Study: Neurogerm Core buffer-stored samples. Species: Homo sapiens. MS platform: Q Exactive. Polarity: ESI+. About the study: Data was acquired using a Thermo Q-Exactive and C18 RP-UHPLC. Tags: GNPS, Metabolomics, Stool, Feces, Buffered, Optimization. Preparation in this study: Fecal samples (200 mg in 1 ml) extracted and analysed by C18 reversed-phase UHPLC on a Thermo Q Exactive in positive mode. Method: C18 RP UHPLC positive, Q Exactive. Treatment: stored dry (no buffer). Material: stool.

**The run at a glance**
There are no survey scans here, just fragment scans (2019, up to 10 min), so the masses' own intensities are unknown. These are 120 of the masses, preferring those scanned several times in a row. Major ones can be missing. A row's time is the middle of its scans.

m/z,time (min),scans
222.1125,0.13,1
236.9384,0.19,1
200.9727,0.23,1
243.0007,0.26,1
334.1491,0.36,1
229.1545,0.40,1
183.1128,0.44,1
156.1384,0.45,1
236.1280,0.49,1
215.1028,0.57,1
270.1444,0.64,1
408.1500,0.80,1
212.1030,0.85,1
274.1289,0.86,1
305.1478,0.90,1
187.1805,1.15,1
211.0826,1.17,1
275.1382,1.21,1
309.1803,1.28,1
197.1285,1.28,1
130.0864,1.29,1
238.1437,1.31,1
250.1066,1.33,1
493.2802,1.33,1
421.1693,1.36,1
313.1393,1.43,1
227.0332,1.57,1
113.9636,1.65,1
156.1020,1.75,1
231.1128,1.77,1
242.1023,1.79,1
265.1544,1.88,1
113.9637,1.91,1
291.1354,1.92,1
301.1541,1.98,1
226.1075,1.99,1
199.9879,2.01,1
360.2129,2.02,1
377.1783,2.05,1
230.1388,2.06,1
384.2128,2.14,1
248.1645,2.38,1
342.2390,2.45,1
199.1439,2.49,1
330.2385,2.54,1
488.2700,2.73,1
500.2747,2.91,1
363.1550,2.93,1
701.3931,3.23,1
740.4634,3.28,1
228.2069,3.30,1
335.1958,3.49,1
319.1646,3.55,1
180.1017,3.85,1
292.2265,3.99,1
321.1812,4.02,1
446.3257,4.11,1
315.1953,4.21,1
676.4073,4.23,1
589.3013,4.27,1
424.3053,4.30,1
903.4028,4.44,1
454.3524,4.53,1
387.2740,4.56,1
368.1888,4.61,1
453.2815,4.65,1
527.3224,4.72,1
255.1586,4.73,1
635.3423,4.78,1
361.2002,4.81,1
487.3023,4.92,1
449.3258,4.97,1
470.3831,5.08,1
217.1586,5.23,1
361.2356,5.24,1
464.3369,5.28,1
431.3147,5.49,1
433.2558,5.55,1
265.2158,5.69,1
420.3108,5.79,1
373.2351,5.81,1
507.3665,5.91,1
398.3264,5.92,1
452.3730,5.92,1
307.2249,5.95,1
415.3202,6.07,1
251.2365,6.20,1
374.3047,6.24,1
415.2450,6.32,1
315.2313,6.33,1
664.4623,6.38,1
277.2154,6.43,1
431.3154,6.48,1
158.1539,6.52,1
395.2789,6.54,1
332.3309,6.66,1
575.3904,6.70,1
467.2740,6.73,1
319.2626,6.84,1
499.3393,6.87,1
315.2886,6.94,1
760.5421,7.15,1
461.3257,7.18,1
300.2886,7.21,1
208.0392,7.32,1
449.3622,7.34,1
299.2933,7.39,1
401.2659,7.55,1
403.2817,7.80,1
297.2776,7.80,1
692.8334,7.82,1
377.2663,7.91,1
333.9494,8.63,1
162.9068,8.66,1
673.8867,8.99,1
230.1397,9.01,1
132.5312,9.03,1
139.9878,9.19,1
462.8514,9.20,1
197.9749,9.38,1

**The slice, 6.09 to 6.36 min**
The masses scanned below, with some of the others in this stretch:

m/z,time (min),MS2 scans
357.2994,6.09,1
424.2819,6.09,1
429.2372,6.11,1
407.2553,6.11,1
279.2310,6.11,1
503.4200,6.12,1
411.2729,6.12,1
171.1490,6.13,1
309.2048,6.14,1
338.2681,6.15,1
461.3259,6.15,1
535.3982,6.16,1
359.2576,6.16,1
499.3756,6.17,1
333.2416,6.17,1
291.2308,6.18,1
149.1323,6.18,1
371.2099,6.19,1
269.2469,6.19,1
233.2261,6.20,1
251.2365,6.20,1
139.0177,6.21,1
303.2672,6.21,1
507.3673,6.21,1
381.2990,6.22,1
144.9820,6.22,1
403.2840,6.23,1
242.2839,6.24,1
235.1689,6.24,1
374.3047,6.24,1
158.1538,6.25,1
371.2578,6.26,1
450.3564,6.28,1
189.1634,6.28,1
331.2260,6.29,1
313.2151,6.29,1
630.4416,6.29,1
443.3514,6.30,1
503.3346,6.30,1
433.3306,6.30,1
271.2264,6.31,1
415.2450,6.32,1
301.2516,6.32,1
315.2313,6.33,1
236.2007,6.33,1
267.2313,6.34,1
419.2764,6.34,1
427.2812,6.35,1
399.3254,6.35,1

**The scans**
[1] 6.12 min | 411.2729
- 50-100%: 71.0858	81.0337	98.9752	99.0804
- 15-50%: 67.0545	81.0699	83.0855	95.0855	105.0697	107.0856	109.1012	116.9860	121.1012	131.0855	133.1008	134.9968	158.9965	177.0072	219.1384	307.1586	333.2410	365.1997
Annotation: By mass alone: 95.0855 C7H11+, 83.0855 C6H11+, 81.0699 C6H9+, 81.0337 C5H5O+, 71.0858 C5H11+.

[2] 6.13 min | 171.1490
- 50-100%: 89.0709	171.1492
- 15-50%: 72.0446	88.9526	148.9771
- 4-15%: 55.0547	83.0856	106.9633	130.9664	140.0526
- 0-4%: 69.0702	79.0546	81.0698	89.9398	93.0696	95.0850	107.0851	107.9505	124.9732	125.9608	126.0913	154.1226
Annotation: The ion is C9H19N2O+.
Chance of each structure for C9H18N2O [M+H]+:
  3-Cyclohexyl-1,1-dimethylurea, CN(C)C(=O)NC1CCCCC1: 0.37
  not listed: 0.63

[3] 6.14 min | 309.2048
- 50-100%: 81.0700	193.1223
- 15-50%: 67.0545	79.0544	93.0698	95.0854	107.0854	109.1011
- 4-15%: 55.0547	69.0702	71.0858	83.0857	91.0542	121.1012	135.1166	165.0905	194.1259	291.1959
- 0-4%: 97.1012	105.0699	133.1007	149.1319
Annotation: Fragment formulas: 193.1223 C12H17O2+, 107.0854 C8H11+, 95.0854 C7H11+, 93.0698 C7H9+, 81.0700 C6H9+, 67.0545 C5H7+. Tentatively the lipid FA 18:4;O2 (C18H28O4, [M+H]+).

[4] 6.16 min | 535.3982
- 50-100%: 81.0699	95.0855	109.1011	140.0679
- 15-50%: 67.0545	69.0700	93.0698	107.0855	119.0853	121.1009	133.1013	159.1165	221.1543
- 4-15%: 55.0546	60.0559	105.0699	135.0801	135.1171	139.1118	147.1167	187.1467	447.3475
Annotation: Fragments: 121.1009 C9H13+, 109.1011 C8H13+, 107.0855 C8H11+, 95.0855 C7H11+, 81.0699 C6H9+, 67.0545 C5H7+. C32H55O6+; most likely C32H54O6 as [M+H]+. No structure assigned.
Chance of each structure for C32H54O6 [M+H]+:
  C=CC=CC(C)C1OC(=O)CCC=CC(C)C(O)CC(O)C=CC(C)C(O)C(C)CC(C)CCC(O)C1C: 0.21
  C=CC=CC(C)C(O)C(C)C1CCC(C)CC(C)C(O)C(C)C=CC(O)CC(O)C(C)C=CCCC(=O)O1: 0.03
  not listed: 0.76

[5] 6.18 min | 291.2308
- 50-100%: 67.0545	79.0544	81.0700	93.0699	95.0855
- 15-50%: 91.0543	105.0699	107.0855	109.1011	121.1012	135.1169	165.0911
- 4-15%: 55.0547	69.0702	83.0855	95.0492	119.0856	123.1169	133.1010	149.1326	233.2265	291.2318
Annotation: Tentative composition C17H32NaO2+. Another ion of the same compound would help confirm this.

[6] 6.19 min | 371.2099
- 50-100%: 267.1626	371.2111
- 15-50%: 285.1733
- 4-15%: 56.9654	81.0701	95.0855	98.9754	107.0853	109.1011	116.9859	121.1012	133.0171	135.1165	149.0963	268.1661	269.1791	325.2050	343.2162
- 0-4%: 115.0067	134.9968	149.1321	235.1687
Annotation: Precursor loses CH2O2 to 325.2050. By mass alone: 149.0963 C10H13O+, 121.1012 C9H13+, 107.0853 C8H11+, 95.0855 C7H11+, 81.0701 C6H9+. Ranked ion formulas (unconfirmed): C17H31N4O3S+ 0.09; C19H32ClN2O3+ 0.09.

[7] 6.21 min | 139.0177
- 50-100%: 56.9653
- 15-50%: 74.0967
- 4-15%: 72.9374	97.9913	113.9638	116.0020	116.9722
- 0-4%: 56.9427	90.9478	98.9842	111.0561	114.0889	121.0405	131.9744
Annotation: Reads as inorganic or metal-containing ion.

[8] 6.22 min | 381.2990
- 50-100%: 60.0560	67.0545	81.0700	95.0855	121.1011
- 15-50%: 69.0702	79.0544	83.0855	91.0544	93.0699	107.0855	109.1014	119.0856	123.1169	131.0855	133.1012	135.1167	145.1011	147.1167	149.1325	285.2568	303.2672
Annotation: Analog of MG 18:3; mass difference +28.0313, +C2H4. Formula C23H40O4, [M+H]+. Reads as C2H4 more (chain two carbons longer, or two methyls). The link is tentative.

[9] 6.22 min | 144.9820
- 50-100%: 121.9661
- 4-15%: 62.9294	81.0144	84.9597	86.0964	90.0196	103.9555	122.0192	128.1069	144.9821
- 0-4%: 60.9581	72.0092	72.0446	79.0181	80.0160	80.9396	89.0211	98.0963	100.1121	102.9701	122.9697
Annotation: Reads as inorganic or metal-containing ion. A better scan would help confirm this.

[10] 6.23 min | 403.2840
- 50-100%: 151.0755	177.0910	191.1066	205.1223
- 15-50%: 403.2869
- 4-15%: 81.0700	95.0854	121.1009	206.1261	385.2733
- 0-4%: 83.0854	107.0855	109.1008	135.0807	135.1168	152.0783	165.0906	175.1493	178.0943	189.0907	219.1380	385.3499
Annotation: Assigned ions: 205.1223 C13H17O2+, 177.0910 C11H13O2+. The ion is C25H39O4+. Likely class: Prenol lipids.

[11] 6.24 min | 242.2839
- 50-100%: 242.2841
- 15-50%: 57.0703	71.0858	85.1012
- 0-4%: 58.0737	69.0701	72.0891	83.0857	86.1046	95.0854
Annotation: Peaks explained: 85.1012 C6H13+, 71.0858 C5H11+, 57.0703 C4H9+. The ion is C16H36N+. Likely class: Organonitrogen compounds.

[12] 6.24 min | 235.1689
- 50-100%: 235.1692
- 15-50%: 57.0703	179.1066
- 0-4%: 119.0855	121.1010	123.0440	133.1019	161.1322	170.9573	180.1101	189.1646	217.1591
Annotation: Assigned ions: 179.1066 C11H15O2+, 161.1322 C12H17+, 123.0440 C7H7O2+, 121.1010 C9H13+, 119.0855 C9H11+, 57.0703 C4H9+. The ion is C15H23O2+.

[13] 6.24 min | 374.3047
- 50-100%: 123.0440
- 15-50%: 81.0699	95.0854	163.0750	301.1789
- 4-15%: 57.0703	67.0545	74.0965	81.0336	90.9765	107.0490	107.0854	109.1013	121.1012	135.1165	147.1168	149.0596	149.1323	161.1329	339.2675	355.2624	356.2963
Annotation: Fragments: 163.0750 C10H11O2+, 123.0440 C7H7O2+, 81.0699 C6H9+. Tentative composition C24H40NO2+.

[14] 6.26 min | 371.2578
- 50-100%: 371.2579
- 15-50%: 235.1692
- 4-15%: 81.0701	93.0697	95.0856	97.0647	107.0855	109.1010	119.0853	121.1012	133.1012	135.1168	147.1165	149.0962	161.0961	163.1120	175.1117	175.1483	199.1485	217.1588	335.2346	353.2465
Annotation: Precursor loses H2O to 353.2465. Assigned ions: 235.1692 C15H23O2+, 161.0961 C11H13O+, 149.0962 C10H13O+. Likely 3-oxochola-4,6-dien-24-oate, CC(CCC(=O)O)C1CCC2C3C=CC4=CC(=O)CCC4(C)C3CCC12C (C24H34O3, [M+H]+). Likely class: Steroids and steroid derivatives.
Chance of each structure for C24H34O3 [M+H]+:
  3-oxochola-4,6-dien-24-oate, CC(CCC(=O)O)C1CCC2C3C=CC4=CC(=O)CCC4(C)C3CCC12C: 0.88
  not listed: 0.12

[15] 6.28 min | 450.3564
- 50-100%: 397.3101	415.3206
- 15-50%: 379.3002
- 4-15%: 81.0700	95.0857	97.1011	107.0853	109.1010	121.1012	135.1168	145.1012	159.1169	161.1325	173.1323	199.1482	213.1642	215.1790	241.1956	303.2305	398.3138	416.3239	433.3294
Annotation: Assigned product ions: 415.3206 C27H43O3+, 397.3101 C27H41O2+, 379.3002 C27H39O+, 95.0857 C7H11+. The ion is C27H48NO4+. Likely class: Steroids and steroid derivatives.

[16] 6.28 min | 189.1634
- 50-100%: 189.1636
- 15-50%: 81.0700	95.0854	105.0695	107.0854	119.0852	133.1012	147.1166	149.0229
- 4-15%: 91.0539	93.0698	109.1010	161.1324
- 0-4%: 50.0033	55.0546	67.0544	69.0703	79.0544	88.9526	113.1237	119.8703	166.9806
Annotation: Assigned ions: 133.1012 C10H13+, 119.0852 C9H11+, 107.0854 C8H11+, 105.0695 C8H9+, 95.0854 C7H11+, 81.0700 C6H9+. The ion is C14H21+.

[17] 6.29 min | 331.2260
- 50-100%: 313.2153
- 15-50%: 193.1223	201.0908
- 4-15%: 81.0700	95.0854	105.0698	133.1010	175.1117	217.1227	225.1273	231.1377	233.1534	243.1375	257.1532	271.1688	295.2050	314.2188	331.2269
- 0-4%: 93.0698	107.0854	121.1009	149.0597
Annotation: Precursor loses H2O to 313.2153. Assigned product ions: 313.2153 C21H29O2+, 201.0908 C13H13O2+, 193.1223 C12H17O2+. [M+H]+ of C21H30O3; a weak lead is 11-Hydroxy-THC, CCCCCc1cc(O)c2c(c1)OC(C)(C)C1CCC(CO)=CC21 or something close to it.
Chance of each structure for C21H30O3 [M+H]+:
  11-Hydroxy-THC, CCCCCc1cc(O)c2c(c1)OC(C)(C)C1CCC(CO)=CC21: 0.37
  7-Hydroxycannabidiol, C=C(C)C1CCC(CO)=CC1c1c(O)cc(CCCCC)cc1O: 0.18
  8-Hydroxy-delta-9-THC, CCCCCc1cc(O)c2c(c1)OC(C)(C)C1CC(O)C(C)=CC21: 0.11
  6beta-hydroxycannabidiol, C=C(C)C1CC(O)C(C)=CC1c1c(O)cc(CCCCC)cc1O: 0.09
  CCCCCc1cc(O)c2c(c1)OC(C)(C)C1CC=C(C)C(O)C21: 0.04
  not listed: 0.21

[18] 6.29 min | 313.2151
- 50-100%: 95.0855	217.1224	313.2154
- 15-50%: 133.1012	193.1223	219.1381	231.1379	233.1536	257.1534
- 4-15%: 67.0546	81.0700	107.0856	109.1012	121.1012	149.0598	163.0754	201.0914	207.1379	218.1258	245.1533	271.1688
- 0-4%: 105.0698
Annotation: Comes out with scan 17, and the two masses fit one molecule, C21H30O3, as [M+H]+ there and [M+H-H2O]+ here. So this ion is probably C21H29O2+.

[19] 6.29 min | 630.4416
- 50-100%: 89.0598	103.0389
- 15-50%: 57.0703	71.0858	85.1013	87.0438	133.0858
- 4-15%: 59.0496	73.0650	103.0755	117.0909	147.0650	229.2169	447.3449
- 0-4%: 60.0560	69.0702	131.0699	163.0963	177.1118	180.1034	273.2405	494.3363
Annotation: Assigned ions: 133.0858 C6H13O3+, 103.0389 C4H7O3+, 89.0598 C4H9O2+, 85.1013 C6H13+, 71.0858 C5H11+, 57.0703 C4H9+. [M+NH4]+ of C30H60O12; a weak lead is CCCCCCCCCCOCCOCCOCCOCCOCCOCCOCCOCCOCCOCC(=O)O or something close to it. Likely class: Carboxylic acids and derivatives.

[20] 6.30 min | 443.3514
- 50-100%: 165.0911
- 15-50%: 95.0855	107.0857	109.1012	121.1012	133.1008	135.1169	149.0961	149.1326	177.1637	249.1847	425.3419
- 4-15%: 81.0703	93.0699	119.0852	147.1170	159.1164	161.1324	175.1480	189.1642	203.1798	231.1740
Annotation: Assigned product ions: 249.1847 C16H25O2+, 177.1637 C13H21+, 165.0911 C10H13O2+, 121.1012 C9H13+. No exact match. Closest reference: 24(S)-hydroxycholesterol, CC(C)C(O)CCC(C)C1CCC2C3CC=C4CC(O)CCC4(C)C3CCC12C ([M+H-H2O]+ 385.3465), shifted by +58.0055 (+C2H2O2). That gives C29H47O3+. The formula is firmer than the structure.

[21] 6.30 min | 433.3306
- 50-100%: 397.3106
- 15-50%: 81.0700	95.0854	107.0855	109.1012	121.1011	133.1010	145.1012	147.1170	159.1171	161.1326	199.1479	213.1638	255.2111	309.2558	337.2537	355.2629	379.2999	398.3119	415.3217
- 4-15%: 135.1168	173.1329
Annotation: Peaks explained: 415.3217 C27H43O3+, 397.3106 C27H41O2+, 379.2999 C27H39O+, 355.2629 C24H35O2+, 109.1012 C8H13+, 95.0854 C7H11+. The ion is C27H45O4+. Likely class: Steroids and steroid derivatives.

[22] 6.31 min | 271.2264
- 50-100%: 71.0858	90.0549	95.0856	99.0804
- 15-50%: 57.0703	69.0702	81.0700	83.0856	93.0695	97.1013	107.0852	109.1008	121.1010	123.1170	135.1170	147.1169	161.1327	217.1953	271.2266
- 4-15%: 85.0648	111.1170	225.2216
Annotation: Precursor loses CH2O2 to 225.2216, 3 H2O to 217.1953. Peaks explained: 95.0856 C7H11+, 71.0858 C5H11+. The ion is C16H31O3+.

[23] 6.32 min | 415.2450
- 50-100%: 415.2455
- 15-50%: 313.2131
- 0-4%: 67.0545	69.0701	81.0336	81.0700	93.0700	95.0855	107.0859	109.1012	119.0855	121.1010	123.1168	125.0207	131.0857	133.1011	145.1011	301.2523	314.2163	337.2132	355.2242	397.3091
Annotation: Precursor loses C2H4O2 to 355.2242. Fragments: 337.2132 C21H30NaO2+, 313.2131 C19H30NaO2+. C23H36NaO5+; most likely C23H36O5 as [M+Na]+. No structure assigned.

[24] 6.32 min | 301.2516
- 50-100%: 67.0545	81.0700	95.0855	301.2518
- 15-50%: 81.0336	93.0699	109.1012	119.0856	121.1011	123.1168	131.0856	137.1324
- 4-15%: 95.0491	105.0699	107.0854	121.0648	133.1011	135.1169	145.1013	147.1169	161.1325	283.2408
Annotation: Peaks explained: 123.1168 C9H15+, 109.1012 C8H13+, 95.0855 C7H11+, 81.0700 C6H9+, 81.0336 C5H5O+, 67.0545 C5H7+. The ion is C21H33O+.

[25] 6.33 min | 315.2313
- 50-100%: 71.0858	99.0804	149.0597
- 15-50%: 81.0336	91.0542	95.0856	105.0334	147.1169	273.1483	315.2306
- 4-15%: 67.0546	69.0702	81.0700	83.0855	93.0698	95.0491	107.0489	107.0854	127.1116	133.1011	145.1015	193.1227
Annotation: Fragment formulas: 149.0597 C9H9O2+, 99.0804 C6H11O+, 81.0336 C5H5O+, 71.0858 C5H11+. The ion is C21H31O2+.

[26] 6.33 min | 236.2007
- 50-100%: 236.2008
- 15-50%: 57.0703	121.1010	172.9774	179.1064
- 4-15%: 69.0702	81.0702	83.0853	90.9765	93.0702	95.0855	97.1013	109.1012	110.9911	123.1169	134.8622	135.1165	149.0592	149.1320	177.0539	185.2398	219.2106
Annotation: Fragments: 149.1320 C11H17+, 121.1010 C9H13+, 109.1012 C8H13+, 95.0855 C7H11+, 69.0702 C5H9+, 57.0703 C4H9+. Tentative composition C15H26NO+.

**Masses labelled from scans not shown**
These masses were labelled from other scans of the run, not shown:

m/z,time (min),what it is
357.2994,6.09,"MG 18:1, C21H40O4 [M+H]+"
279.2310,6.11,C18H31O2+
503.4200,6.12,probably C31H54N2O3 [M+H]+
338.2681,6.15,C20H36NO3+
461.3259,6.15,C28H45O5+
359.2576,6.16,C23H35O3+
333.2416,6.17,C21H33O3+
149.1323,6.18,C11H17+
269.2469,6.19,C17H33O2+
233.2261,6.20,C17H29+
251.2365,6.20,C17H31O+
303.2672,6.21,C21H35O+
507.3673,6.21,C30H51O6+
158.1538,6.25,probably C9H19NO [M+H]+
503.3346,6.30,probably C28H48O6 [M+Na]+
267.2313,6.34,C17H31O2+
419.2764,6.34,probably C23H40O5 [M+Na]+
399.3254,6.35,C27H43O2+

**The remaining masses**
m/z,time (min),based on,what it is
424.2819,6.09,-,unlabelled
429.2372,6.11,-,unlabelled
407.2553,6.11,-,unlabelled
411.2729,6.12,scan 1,unlabelled
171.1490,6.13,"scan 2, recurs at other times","C9H19N2O+ (perhaps background, or a peak's tail)"
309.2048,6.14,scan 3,"tentatively FA 18:4;O2, C18H28O4 [M+H]+"
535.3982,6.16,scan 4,probably C32H54O6 [M+H]+
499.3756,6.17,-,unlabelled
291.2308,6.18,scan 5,tentatively C17H32NaO2+
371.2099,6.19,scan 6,unlabelled
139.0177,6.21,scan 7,probably an inorganic or metal-containing ion
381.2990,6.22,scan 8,probably C23H40O4 [M+H]+
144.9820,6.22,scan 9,probably an inorganic or metal-containing ion
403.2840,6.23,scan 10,C25H39O4+
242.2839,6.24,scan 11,C16H36N+
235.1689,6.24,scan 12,C15H23O2+
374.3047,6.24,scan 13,tentatively C24H40NO2+
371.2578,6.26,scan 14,"likely 3-oxochola-4,6-dien-24-oate, C24H34O3 [M+H]+"
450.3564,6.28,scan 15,C27H48NO4+
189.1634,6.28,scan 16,C14H21+
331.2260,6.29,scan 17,"tentatively 11-Hydroxy-THC or an isomer, C21H30O3 [M+H]+"
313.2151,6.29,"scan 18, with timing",probably [M+H-H2O]+ of the molecule that gives 331.2260 (tentatively 11-Hydroxy-THC or an isomer)
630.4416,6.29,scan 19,"tentatively CCCCCCCCCCOCCOCCOCCOCCOCCOCCOCCOCCOCCOCC(=O)O or an isomer, C30H60O12 [M+NH4]+, usually a lab contaminant"
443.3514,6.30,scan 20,C29H47O3+
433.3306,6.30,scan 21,C27H45O4+
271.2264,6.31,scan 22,C16H31O3+
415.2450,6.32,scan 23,probably C23H36O5 [M+Na]+
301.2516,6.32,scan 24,C21H33O+
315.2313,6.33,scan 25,C21H31O2+
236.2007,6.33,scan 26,tentatively C15H26NO+
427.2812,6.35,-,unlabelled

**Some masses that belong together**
- At 6.29 min, 2 masses probably come from one molecule, tentatively 11-Hydroxy-THC or an isomer (C21H30O3): 331.2260 [M+H]+ and 313.2151 [M+H-H2O]+.